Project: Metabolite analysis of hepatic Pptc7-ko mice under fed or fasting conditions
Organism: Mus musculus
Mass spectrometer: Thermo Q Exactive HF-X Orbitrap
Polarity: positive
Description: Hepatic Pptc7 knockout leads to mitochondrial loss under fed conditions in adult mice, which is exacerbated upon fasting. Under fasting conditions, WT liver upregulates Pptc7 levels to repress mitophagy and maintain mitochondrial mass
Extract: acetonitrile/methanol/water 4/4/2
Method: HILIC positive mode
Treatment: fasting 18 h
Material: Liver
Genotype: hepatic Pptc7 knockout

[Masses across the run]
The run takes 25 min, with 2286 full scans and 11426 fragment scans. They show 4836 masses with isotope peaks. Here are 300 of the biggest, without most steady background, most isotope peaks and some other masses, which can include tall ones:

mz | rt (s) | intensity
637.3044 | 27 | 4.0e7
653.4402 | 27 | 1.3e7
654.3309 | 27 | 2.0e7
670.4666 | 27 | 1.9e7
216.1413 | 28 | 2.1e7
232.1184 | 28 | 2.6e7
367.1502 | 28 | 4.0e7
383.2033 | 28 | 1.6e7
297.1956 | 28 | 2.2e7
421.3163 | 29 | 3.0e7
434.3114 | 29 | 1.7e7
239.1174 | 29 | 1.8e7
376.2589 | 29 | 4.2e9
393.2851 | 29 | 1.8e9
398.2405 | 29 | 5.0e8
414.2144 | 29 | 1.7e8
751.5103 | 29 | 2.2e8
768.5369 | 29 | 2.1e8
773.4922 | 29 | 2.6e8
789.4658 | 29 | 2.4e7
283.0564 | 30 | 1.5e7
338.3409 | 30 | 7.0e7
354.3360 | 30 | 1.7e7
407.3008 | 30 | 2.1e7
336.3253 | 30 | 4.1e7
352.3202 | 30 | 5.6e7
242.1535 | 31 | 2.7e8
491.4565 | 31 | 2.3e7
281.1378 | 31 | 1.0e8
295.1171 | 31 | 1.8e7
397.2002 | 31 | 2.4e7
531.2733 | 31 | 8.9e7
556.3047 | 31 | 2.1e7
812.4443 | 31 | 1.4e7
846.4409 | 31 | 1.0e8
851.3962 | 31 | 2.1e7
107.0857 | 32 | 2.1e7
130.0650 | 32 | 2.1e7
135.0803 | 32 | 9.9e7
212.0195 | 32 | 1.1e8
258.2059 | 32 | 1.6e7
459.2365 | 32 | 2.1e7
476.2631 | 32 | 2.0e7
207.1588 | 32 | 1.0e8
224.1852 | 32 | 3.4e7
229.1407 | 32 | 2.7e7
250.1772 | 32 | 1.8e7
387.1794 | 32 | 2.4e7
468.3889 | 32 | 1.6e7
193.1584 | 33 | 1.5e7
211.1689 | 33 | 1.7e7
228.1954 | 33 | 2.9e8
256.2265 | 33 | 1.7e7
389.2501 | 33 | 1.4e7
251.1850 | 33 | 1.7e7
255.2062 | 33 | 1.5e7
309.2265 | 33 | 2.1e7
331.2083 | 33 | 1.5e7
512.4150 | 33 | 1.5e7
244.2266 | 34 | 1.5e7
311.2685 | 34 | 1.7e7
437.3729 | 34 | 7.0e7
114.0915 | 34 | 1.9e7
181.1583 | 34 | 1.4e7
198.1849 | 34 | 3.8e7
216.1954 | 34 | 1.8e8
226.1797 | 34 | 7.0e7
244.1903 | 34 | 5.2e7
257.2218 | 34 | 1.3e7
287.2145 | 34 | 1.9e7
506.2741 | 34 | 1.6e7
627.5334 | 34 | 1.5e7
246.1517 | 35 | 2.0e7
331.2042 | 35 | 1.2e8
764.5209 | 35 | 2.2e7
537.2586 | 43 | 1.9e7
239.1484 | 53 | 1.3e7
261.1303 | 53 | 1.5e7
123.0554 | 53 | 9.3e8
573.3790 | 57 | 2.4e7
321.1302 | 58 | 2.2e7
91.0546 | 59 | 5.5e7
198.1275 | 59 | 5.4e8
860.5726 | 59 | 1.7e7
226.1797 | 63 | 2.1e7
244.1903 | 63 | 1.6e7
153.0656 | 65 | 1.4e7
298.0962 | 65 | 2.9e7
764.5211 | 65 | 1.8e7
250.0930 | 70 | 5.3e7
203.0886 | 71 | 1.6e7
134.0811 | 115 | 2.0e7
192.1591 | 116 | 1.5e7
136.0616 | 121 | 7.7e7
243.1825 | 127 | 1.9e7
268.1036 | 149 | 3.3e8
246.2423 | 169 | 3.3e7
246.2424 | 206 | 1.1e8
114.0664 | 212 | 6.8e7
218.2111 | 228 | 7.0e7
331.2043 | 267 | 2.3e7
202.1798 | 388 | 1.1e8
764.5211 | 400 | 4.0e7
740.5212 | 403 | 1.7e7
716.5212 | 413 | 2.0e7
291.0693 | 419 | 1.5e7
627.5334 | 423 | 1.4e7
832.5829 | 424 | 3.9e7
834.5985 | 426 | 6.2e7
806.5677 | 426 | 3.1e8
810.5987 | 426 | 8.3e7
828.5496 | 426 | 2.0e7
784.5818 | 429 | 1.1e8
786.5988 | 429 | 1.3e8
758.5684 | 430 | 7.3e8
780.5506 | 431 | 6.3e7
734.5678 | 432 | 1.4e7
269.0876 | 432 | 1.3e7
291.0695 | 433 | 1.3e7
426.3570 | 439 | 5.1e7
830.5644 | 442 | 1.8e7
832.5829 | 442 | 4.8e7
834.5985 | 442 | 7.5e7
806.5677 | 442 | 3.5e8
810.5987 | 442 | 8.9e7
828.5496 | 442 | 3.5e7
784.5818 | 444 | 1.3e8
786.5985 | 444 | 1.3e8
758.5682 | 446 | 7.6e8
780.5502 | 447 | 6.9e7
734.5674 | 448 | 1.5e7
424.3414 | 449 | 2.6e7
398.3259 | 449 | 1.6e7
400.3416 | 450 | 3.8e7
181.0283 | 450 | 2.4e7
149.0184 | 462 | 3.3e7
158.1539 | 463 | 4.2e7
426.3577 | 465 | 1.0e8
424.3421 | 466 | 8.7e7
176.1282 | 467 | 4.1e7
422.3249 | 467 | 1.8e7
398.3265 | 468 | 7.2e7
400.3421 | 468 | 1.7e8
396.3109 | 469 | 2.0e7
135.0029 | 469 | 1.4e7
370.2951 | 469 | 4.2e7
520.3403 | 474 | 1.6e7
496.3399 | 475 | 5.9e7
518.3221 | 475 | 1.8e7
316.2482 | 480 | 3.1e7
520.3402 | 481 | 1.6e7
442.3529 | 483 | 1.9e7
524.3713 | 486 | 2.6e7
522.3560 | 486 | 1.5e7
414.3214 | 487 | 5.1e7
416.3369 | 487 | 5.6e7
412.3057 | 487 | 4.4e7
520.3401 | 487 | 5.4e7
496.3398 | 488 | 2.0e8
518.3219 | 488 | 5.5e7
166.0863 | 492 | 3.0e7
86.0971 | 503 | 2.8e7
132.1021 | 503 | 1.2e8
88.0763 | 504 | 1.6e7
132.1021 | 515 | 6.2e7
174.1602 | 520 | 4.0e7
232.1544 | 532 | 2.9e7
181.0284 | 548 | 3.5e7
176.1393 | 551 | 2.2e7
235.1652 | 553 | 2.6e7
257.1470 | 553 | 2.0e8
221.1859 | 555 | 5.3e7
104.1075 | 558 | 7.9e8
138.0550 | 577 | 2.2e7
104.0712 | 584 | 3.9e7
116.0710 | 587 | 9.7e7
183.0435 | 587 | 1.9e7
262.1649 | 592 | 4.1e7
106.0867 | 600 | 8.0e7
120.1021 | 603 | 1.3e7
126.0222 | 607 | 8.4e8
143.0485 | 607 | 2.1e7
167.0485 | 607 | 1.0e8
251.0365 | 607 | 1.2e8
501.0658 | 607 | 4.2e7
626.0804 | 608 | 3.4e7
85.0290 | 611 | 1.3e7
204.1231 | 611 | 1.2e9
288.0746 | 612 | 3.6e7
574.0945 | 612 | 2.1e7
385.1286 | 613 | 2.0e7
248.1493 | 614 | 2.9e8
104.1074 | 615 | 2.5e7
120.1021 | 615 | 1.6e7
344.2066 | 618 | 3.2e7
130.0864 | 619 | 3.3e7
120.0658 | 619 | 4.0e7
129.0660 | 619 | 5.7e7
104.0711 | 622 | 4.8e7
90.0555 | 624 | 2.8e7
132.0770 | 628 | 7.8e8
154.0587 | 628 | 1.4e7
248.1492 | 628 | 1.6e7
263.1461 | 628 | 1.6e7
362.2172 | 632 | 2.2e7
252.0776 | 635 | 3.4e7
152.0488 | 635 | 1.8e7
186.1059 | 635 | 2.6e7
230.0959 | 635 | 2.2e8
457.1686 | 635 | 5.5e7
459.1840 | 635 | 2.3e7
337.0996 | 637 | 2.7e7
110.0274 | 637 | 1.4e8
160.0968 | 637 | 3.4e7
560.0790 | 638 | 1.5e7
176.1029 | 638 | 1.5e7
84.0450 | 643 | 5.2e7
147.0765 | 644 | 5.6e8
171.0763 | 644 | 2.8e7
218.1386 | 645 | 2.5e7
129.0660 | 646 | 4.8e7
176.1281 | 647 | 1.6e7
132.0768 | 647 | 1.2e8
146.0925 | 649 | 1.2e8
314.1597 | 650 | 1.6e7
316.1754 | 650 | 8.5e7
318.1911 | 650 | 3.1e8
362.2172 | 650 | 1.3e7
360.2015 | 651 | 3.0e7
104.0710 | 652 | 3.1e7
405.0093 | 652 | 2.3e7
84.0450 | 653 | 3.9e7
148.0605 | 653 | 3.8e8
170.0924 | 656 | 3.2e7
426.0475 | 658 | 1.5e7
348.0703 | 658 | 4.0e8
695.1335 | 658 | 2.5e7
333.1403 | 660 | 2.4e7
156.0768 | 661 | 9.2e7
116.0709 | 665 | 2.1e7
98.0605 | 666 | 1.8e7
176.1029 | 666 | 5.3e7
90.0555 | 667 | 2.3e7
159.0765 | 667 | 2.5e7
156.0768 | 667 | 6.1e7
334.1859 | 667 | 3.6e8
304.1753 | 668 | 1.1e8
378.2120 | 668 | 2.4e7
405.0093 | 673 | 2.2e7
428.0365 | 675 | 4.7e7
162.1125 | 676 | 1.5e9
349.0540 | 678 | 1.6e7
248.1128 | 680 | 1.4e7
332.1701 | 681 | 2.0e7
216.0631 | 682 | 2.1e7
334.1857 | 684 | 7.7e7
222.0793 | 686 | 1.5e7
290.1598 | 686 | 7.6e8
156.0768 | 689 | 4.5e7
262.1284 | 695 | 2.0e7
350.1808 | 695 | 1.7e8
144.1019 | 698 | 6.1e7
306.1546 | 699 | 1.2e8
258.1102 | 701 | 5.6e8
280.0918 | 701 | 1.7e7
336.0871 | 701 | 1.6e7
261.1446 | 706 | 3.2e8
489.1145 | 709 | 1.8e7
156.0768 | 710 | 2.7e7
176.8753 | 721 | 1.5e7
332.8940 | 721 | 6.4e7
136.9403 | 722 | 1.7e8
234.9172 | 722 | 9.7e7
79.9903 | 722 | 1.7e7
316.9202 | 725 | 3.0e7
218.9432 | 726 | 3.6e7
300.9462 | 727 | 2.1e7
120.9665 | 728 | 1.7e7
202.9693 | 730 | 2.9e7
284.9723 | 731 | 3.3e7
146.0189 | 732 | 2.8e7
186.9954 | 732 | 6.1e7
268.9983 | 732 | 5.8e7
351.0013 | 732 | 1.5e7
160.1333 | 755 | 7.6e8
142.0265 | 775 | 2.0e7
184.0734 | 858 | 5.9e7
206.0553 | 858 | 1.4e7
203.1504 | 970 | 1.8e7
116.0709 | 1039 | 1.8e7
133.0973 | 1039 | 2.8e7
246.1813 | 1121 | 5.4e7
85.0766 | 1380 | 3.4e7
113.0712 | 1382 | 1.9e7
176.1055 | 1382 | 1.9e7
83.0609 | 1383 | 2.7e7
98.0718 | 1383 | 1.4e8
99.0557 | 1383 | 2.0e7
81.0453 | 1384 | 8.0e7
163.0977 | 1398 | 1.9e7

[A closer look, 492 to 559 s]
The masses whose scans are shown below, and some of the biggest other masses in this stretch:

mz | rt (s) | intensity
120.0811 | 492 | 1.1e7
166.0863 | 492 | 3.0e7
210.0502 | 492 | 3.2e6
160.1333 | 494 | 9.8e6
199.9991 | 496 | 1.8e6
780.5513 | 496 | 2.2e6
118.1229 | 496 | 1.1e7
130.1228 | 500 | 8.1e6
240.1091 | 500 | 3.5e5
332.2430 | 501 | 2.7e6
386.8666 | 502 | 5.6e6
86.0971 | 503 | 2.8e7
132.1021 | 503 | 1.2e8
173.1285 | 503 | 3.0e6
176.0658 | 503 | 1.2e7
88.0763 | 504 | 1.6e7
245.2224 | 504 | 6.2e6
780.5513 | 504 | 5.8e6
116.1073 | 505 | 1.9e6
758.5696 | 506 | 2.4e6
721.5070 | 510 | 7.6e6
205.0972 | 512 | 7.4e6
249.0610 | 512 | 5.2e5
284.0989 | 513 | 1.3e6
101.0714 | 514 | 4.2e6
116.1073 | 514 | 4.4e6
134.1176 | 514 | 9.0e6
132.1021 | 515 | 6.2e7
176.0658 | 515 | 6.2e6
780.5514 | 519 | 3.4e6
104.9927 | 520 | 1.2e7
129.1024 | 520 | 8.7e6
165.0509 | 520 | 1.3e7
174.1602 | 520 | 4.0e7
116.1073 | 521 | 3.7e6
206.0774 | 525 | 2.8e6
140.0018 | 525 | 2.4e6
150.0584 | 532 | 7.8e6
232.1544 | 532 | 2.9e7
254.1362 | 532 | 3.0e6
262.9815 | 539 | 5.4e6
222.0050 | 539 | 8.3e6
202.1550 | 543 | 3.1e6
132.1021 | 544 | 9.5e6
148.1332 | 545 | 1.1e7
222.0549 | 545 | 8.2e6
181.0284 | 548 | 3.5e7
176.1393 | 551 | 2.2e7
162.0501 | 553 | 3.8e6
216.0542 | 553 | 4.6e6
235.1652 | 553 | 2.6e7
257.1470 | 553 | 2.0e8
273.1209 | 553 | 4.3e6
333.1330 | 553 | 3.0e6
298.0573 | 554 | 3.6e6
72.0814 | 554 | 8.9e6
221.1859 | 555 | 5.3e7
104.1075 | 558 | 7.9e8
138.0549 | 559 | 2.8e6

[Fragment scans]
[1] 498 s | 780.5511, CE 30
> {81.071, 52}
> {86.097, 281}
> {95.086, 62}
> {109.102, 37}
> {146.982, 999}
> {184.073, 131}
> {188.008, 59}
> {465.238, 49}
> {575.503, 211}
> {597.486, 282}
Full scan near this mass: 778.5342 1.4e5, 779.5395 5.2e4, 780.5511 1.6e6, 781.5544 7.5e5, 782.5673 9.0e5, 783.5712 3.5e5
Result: C42H80NNaO8P+; most likely C42H80NO8P as [M+Na]+. No structure assigned. Confidence 0.83.
Fragment ions: 81.071 C6H9+; 86.097 C5H12N+; 95.086 C7H11+; 146.982 C2H5NaO4P+; 188.008 C4H8NNaO4P+; 465.238 C23H39NaO6P+

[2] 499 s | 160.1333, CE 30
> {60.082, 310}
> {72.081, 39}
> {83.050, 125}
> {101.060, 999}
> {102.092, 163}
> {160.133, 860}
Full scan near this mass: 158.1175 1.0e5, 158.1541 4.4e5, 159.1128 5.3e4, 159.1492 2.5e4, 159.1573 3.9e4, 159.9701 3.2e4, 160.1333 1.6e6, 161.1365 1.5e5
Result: Ion formula C8H18NO2+; adduct and structure open. Confidence 1.00.
Fragment ions: 60.082 C3H10N+; 83.050 C5H7O+; 101.060 C5H9O2+ (loss of C3H9N); 102.092 C5H12NO+ (loss of C3H6O); 160.133 C8H18NO2+ (precursor)

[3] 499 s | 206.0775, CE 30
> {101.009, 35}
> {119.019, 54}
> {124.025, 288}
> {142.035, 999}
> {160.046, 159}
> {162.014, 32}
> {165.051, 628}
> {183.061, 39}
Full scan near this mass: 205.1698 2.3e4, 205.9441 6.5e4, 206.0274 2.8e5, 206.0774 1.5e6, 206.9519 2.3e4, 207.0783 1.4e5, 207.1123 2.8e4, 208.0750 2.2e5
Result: Probably not a sample metabolite as such: magnesium adduct ion, MgC8H12N3O2+. Confidence 0.76.

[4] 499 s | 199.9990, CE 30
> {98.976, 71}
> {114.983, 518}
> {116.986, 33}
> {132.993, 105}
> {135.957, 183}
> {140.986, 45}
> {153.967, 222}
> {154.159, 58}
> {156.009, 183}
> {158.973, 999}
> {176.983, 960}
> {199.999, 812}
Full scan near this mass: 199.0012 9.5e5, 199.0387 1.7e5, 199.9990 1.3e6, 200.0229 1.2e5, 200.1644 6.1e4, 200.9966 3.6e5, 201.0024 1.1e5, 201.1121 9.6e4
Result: Likely inorganic or metal-containing ion. Confidence 0.80.

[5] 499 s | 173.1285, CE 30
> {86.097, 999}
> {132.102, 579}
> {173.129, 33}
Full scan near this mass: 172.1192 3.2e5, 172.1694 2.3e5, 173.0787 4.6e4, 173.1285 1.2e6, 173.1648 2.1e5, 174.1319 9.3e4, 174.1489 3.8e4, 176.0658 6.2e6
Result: Ion formula C8H17N2O2+; adduct and structure open. A better scan would help confirm this. Confidence 0.94.
Fragment ions: 86.097 C5H12N+ (loss of C3H5NO2); 132.102 C6H14NO2+ (loss of C2H3N); 173.129 C8H17N2O2+ (precursor)

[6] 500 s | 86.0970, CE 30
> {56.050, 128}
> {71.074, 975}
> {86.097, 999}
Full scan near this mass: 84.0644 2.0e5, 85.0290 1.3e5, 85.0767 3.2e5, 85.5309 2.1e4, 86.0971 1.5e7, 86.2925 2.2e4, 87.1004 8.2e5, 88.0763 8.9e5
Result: Tentative composition C5H12N+. Confidence 0.84.
Fragment ions: 56.050 C3H6N+ (loss of C2H6); 86.097 C5H12N+ (precursor)
Ranked candidates: n,n,n-trimethylethenaminium, C=C[N+](C)(C)C as [M]+: 0.17; diethyl(methanidylidene)azanium, [CH-]=[N+](CC)CC as [M+H]+: 0.07; N-ethenyl-N-methylethanamine, C=CN(C)CC as [M+H]+: 0.03; other: 0.73

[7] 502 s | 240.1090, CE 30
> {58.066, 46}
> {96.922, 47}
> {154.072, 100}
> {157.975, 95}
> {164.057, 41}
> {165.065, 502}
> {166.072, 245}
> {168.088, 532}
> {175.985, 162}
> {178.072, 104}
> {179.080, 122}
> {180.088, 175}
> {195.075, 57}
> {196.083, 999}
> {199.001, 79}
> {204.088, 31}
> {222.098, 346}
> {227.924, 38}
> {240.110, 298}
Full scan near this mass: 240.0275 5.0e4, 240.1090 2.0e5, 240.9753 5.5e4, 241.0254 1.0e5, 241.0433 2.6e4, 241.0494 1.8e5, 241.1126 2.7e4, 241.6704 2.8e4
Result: Putatively Dihydrobiopterin (C9H13N5O3, [M+H]+): CC(O)C(O)C1=Nc2c([nH]c(N)nc2=O)NC1.
Fragment ions: 154.072 C5H8N5O+ (loss of C4H6O2); 164.057 C6H6N5O+ (piece *C1=Nc2c([nH]c(N)nc2=O)NC1); 165.065 C6H7N5O+•; 166.072 C6H8N5O+ (piece *C1=Nc2c([nH]c(N)nc2=O)NC1); 168.088 C6H10N5O+ (loss of C3H4O2); 178.072 C7H8N5O+ (loss of C2H6O2); 179.080 C7H9N5O+•; 180.088 C7H10N5O+ (loss of C2H4O2); 196.083 C7H10N5O2+ (loss of C2H4O); 204.088 C9H10N5O+ (loss of 2 H2O); 222.098 C9H12N5O2+ (loss of H2O); 240.110 C9H14N5O3+ (precursor)

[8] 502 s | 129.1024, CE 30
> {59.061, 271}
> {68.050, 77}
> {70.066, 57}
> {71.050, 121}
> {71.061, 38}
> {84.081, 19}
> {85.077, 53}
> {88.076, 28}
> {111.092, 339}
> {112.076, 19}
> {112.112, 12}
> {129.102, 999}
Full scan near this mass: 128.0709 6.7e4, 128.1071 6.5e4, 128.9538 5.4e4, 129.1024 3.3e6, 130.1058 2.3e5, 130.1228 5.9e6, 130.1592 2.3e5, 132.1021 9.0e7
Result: C6H13N2O+; most likely C6H12N2O as [M+H]+. No structure assigned. Confidence 0.77.
Fragment ions: 59.061 C2H7N2+ (loss of C4H6O); 68.050 C4H6N+ (loss of C2H7NO); 70.066 C4H8N+ (loss of C2H5NO); 71.050 C4H7O+ (loss of C2H6N2); 71.061 C3H7N2+ (loss of C3H6O); 84.081 C5H10N+ (loss of CH3NO); 85.077 C4H9N2+ (loss of C2H4O); 88.076 C4H10NO+ (loss of C2H3N); 111.092 C6H11N2+ (loss of H2O); 112.076 C6H10NO+ (loss of NH3); 129.102 C6H13N2O+ (precursor)

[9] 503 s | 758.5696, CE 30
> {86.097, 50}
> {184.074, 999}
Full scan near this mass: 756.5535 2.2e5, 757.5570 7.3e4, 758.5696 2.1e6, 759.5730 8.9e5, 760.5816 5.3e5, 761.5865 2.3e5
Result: Lipid PC 34:2 (C42H80NO8P, [M+H]+); chains and positions are not fixed. Confidence 0.99.
Fragment ions: 86.097 C5H12N+; 184.074 C5H15NO4P+

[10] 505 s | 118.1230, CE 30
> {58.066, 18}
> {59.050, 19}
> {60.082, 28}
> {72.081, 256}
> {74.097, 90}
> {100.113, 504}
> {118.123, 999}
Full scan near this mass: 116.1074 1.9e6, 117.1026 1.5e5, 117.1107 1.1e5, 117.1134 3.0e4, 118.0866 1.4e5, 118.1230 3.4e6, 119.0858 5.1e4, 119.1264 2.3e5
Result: Ion formula C6H16NO+; adduct and structure open. Possibly formed in the source. Confidence 1.00.
Fragment ions: 60.082 C3H10N+ (loss of C3H6O); 72.081 C4H10N+ (loss of C2H6O); 74.097 C4H12N+ (loss of C2H4O); 100.113 C6H14N+ (loss of H2O); 118.123 C6H16NO+ (precursor)

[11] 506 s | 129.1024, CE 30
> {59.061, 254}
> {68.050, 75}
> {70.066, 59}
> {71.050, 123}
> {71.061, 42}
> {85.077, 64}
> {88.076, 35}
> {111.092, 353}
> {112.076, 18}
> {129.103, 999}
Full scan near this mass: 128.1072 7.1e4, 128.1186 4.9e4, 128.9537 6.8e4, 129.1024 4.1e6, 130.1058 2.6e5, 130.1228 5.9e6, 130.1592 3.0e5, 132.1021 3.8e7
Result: C6H13N2O+; most likely C6H12N2O as [M+H]+. No structure assigned. Confidence 0.77.
Fragment ions: 59.061 C2H7N2+ (loss of C4H6O); 68.050 C4H6N+ (loss of C2H7NO); 70.066 C4H8N+ (loss of C2H5NO); 71.050 C4H7O+ (loss of C2H6N2); 71.061 C3H7N2+ (loss of C3H6O); 85.077 C4H9N2+ (loss of C2H4O); 88.076 C4H10NO+ (loss of C2H3N); 111.092 C6H11N2+ (loss of H2O); 112.076 C6H10NO+ (loss of NH3); 129.103 C6H13N2O+ (precursor)

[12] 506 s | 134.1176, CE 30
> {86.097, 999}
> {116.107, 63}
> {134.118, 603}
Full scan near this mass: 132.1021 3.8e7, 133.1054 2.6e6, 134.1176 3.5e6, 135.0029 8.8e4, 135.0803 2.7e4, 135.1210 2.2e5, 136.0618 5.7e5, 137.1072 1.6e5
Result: Ion formula C6H16NO2+; adduct and structure open. Confidence 1.00. Class: Organonitrogen compounds. Possibly formed in the source.
Fragment ions: 86.097 C5H12N+ (loss of CH4O2); 116.107 C6H14NO+ (loss of H2O); 134.118 C6H16NO2+ (precursor)

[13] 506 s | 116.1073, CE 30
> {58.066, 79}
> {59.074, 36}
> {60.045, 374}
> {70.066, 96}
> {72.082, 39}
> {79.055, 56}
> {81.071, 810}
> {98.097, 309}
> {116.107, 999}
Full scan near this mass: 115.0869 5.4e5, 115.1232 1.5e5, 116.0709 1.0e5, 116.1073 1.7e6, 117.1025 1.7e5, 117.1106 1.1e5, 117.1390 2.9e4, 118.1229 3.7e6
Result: Ion formula C6H14NO+; adduct and structure open. Possibly formed in the source. Confidence 0.99.
Fragment ions: 58.066 C3H8N+ (loss of C3H6O); 60.045 C2H6NO+ (loss of C4H8); 70.066 C4H8N+ (loss of C2H6O); 72.082 C4H10N+ (loss of C2H4O); 81.071 C6H9+ (loss of H2O + NH3); 98.097 C6H12N+ (loss of H2O); 116.107 C6H14NO+ (precursor)

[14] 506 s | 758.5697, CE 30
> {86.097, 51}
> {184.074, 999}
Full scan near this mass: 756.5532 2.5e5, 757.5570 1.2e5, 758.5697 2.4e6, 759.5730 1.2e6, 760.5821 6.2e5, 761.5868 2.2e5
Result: Lipid PC 34:2 (C42H80NO8P, [M+H]+); chains and positions are not fixed. Confidence 0.99.
Fragment ions: 86.097 C5H12N+; 184.074 C5H15NO4P+

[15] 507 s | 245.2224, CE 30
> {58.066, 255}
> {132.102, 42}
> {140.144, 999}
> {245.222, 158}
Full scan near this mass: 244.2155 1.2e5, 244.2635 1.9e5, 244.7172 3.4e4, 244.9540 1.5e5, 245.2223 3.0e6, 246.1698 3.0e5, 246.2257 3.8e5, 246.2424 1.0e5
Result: C13H29N2O2+; most likely C13H28N2O2 as [M+H]+. No structure assigned. Confidence 0.97.
Fragment ions: 58.066 C3H8N+; 132.102 C6H14NO2+; 140.144 C9H18N+; 245.222 C13H29N2O2+ (precursor)
Ranked candidates for C13H28N2O2 [M+H]+: CC1(C)CC(N(CCO)CCO)CC(C)(C)N1: 0.27; CC1(C)CC(NCCOCCO)CC(C)(C)N1: 0.07; other: 0.66

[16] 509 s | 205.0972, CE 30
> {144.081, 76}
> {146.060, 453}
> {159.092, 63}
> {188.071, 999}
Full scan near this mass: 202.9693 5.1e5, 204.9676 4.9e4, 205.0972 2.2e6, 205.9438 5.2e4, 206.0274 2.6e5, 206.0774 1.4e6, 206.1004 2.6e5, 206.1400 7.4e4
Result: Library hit: Tryptophan; C11H12N2O2; [M+H]+; NC(Cc1c[nH]c2ccccc12)C(=O)O. Ambiguous: O=C(O)CNCc1c[nH]c2ccccc12 fits too.
Fragment ions: 144.081 C10H10N+ (loss of CH3NO2); 146.060 C9H8NO+ (loss of C2H5NO); 159.092 C10H11N2+ (loss of CH2O2); 188.071 C11H10NO2+ (loss of NH3)

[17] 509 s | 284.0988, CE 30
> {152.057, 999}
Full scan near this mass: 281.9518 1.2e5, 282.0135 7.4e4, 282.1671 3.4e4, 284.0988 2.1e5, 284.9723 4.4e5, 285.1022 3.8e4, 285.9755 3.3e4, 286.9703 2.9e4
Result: Ion formula C10H14N5O5+; adduct and structure open. Confidence 1.00.
Fragment ions: 152.057 C5H6N5O+
Ranked candidates for C10H13N5O5 [M+H]+: Guanosine, Nc1nc2c(ncn2C2OC(CO)C(O)C2O)c(=O)[nH]1: 0.34; Crotonoside, Nc1nc(O)nc2c1ncn2C1OC(CO)C(O)C1O: 0.06; OCC1OC(n2cnc3c(NO)ncnc32)C(O)C1O: 0.03; other: 0.57

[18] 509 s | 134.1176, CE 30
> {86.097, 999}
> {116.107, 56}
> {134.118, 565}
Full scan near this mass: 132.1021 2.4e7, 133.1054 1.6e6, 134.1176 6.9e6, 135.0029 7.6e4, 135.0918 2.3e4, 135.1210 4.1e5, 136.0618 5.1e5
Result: Ion formula C6H16NO2+; adduct and structure open. Confidence 1.00. Class: Organonitrogen compounds. Possibly formed in the source.
Fragment ions: 86.097 C5H12N+ (loss of CH4O2); 116.107 C6H14NO+ (loss of H2O); 134.118 C6H16NO2+ (precursor)

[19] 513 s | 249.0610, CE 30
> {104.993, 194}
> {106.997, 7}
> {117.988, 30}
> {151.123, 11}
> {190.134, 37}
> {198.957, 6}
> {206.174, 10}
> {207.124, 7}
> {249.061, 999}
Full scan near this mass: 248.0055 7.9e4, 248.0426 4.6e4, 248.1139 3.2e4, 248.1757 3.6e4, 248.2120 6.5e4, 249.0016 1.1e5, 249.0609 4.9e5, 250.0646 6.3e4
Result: Appears at about the same time as scan 16, and the two masses fit one molecule, C11H12N2O2, as [M+H]+ there and [M+2Na-H]+ here. Going by this scan only: Candidate ion formulas, none certain: C10H9N4O4+ 0.17.

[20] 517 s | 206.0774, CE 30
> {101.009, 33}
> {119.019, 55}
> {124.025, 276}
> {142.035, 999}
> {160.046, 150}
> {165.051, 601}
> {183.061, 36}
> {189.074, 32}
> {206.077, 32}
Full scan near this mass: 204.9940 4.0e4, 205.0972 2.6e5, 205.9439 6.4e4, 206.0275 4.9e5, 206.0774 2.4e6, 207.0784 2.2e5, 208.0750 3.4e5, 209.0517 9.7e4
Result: Probably not a sample metabolite as such: magnesium adduct ion, MgC8H12N3O2+. Confidence 0.76.

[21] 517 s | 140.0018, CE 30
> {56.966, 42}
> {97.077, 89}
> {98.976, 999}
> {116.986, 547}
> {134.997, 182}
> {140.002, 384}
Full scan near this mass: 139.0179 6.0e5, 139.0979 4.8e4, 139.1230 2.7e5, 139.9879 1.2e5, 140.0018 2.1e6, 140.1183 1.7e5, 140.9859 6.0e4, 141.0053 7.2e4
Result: Likely inorganic or metal-containing ion. Confidence 0.80.

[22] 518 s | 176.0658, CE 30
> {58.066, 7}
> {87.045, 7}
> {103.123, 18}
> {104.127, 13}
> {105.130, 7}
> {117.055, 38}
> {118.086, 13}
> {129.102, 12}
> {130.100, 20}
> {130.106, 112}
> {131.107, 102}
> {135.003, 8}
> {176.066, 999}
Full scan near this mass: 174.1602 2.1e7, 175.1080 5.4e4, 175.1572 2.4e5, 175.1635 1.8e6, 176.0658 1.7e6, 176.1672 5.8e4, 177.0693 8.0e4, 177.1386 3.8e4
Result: Not annotated.

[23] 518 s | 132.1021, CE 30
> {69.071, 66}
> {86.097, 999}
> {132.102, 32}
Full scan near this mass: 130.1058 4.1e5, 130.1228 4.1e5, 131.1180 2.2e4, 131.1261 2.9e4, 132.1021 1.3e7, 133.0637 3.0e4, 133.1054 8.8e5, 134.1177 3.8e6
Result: C6H14NO2+; most likely C6H13NO2 as [M+H]+. No structure assigned. Confidence 0.85.
Fragment ions: 69.071 C5H9+ (loss of CH5NO2); 86.097 C5H12N+ (loss of CH2O2); 132.102 C6H14NO2+ (precursor)

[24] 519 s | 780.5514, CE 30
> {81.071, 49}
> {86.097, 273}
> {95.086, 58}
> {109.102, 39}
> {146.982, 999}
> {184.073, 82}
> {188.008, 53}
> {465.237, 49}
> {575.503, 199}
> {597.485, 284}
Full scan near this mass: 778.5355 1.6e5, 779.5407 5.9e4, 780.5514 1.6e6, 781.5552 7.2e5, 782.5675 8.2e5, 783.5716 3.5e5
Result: C42H80NNaO8P+; most likely C42H80NO8P as [M+Na]+. No structure assigned. Confidence 0.83.
Fragment ions: 81.071 C6H9+; 86.097 C5H12N+; 95.086 C7H11+; 146.982 C2H5NaO4P+; 188.008 C4H8NNaO4P+; 465.237 C23H39NaO6P+

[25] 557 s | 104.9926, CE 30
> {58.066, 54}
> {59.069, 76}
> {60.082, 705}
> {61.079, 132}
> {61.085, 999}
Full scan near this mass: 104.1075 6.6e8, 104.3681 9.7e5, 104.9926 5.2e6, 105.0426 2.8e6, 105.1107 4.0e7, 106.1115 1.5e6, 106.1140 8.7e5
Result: No confident match or formula. The spectrum may be mixed.

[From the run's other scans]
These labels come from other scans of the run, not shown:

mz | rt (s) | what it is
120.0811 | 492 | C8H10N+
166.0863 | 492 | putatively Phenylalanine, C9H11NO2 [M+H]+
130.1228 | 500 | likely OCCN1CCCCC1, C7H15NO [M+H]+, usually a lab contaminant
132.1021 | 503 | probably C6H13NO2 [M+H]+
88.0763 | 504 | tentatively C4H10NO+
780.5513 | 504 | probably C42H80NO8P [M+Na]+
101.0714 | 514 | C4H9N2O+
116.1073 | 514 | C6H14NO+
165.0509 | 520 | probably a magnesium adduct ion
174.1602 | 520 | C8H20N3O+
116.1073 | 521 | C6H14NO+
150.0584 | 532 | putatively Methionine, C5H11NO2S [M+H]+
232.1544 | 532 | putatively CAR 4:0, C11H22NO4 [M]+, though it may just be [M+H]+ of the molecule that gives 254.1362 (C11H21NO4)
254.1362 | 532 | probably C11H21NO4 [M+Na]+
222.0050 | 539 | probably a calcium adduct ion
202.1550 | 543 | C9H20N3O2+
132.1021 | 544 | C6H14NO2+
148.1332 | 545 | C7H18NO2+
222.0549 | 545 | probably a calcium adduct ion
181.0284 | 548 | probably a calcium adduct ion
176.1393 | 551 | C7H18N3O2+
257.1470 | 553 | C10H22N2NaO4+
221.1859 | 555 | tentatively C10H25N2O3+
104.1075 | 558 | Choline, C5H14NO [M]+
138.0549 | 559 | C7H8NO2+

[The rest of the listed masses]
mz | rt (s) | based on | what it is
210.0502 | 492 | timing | probably [M+2Na-H]+ of the molecule that gives 166.0863 (putatively Phenylalanine)
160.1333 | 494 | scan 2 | C8H18NO2+
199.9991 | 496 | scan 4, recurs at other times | probably an inorganic or metal-containing ion (perhaps background, or a peak's tail)
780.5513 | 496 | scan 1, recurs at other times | probably C42H80NO8P [M+Na]+ (perhaps background, or a peak's tail)
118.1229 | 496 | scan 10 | C6H16NO+
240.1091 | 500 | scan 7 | putatively Dihydrobiopterin, C9H13N5O3 [M+H]+
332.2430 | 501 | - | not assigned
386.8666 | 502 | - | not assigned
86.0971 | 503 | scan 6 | tentatively C5H12N+
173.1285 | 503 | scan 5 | probably C8H17N2O2+
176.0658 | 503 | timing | probably [M+2Na-H]+ of the molecule that gives 132.1021 (C6H13NO2)
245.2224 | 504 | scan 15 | probably C13H28N2O2 [M+H]+
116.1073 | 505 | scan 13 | C6H14NO+
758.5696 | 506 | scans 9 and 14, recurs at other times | PC 34:2, C42H80NO8P [M+H]+ (perhaps background, or a peak's tail)
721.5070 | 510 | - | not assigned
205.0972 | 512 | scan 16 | putatively Tryptophan or an isomer, C11H12N2O2 [M+H]+
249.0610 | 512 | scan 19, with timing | probably [M+2Na-H]+ of the molecule that gives 205.0972 (putatively Tryptophan or an isomer)
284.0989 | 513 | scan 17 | C10H14N5O5+
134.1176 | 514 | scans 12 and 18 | C6H16NO2+
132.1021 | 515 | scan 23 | probably C6H13NO2 [M+H]+
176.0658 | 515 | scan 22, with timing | probably [M+2Na-H]+ of the molecule that gives 132.1021 (C6H13NO2)
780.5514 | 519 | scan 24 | probably C42H80NO8P [M+Na]+
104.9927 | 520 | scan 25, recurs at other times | not assigned (perhaps background, or a peak's tail)
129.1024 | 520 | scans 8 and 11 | probably C6H12N2O [M+H]+
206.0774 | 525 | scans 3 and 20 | probably a magnesium adduct ion
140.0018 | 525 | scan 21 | probably an inorganic or metal-containing ion
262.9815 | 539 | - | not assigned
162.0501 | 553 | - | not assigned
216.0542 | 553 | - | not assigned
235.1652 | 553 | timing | probably [M+H]+ of the molecule that gives 257.1470 (C10H22N2O4)
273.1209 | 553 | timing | probably [M+K]+ of the molecule that gives 257.1470 (C10H22N2O4)
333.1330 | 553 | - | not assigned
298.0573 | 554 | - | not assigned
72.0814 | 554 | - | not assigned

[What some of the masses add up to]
- At 492 s, 2 masses probably come from one molecule, putatively Phenylalanine (C9H11NO2): 166.0863 [M+H]+ and 210.0502 [M+2Na-H]+.
- At 503 s, 2 masses probably come from one molecule, C6H13NO2: 132.1021 [M+H]+ and 176.0658 [M+2Na-H]+.
- At 512 s, 2 masses probably come from one molecule, putatively Tryptophan or an isomer (C11H12N2O2): 205.0972 [M+H]+ and 249.0610 [M+2Na-H]+.
- At 515 s, 2 masses probably come from one molecule, C6H13NO2: 132.1021 [M+H]+ and 176.0658 [M+2Na-H]+.
- At 553 s, 3 masses probably come from one molecule, C10H22N2O4: 257.1470 [M+Na]+, 235.1652 [M+H]+ and 273.1209 [M+K]+.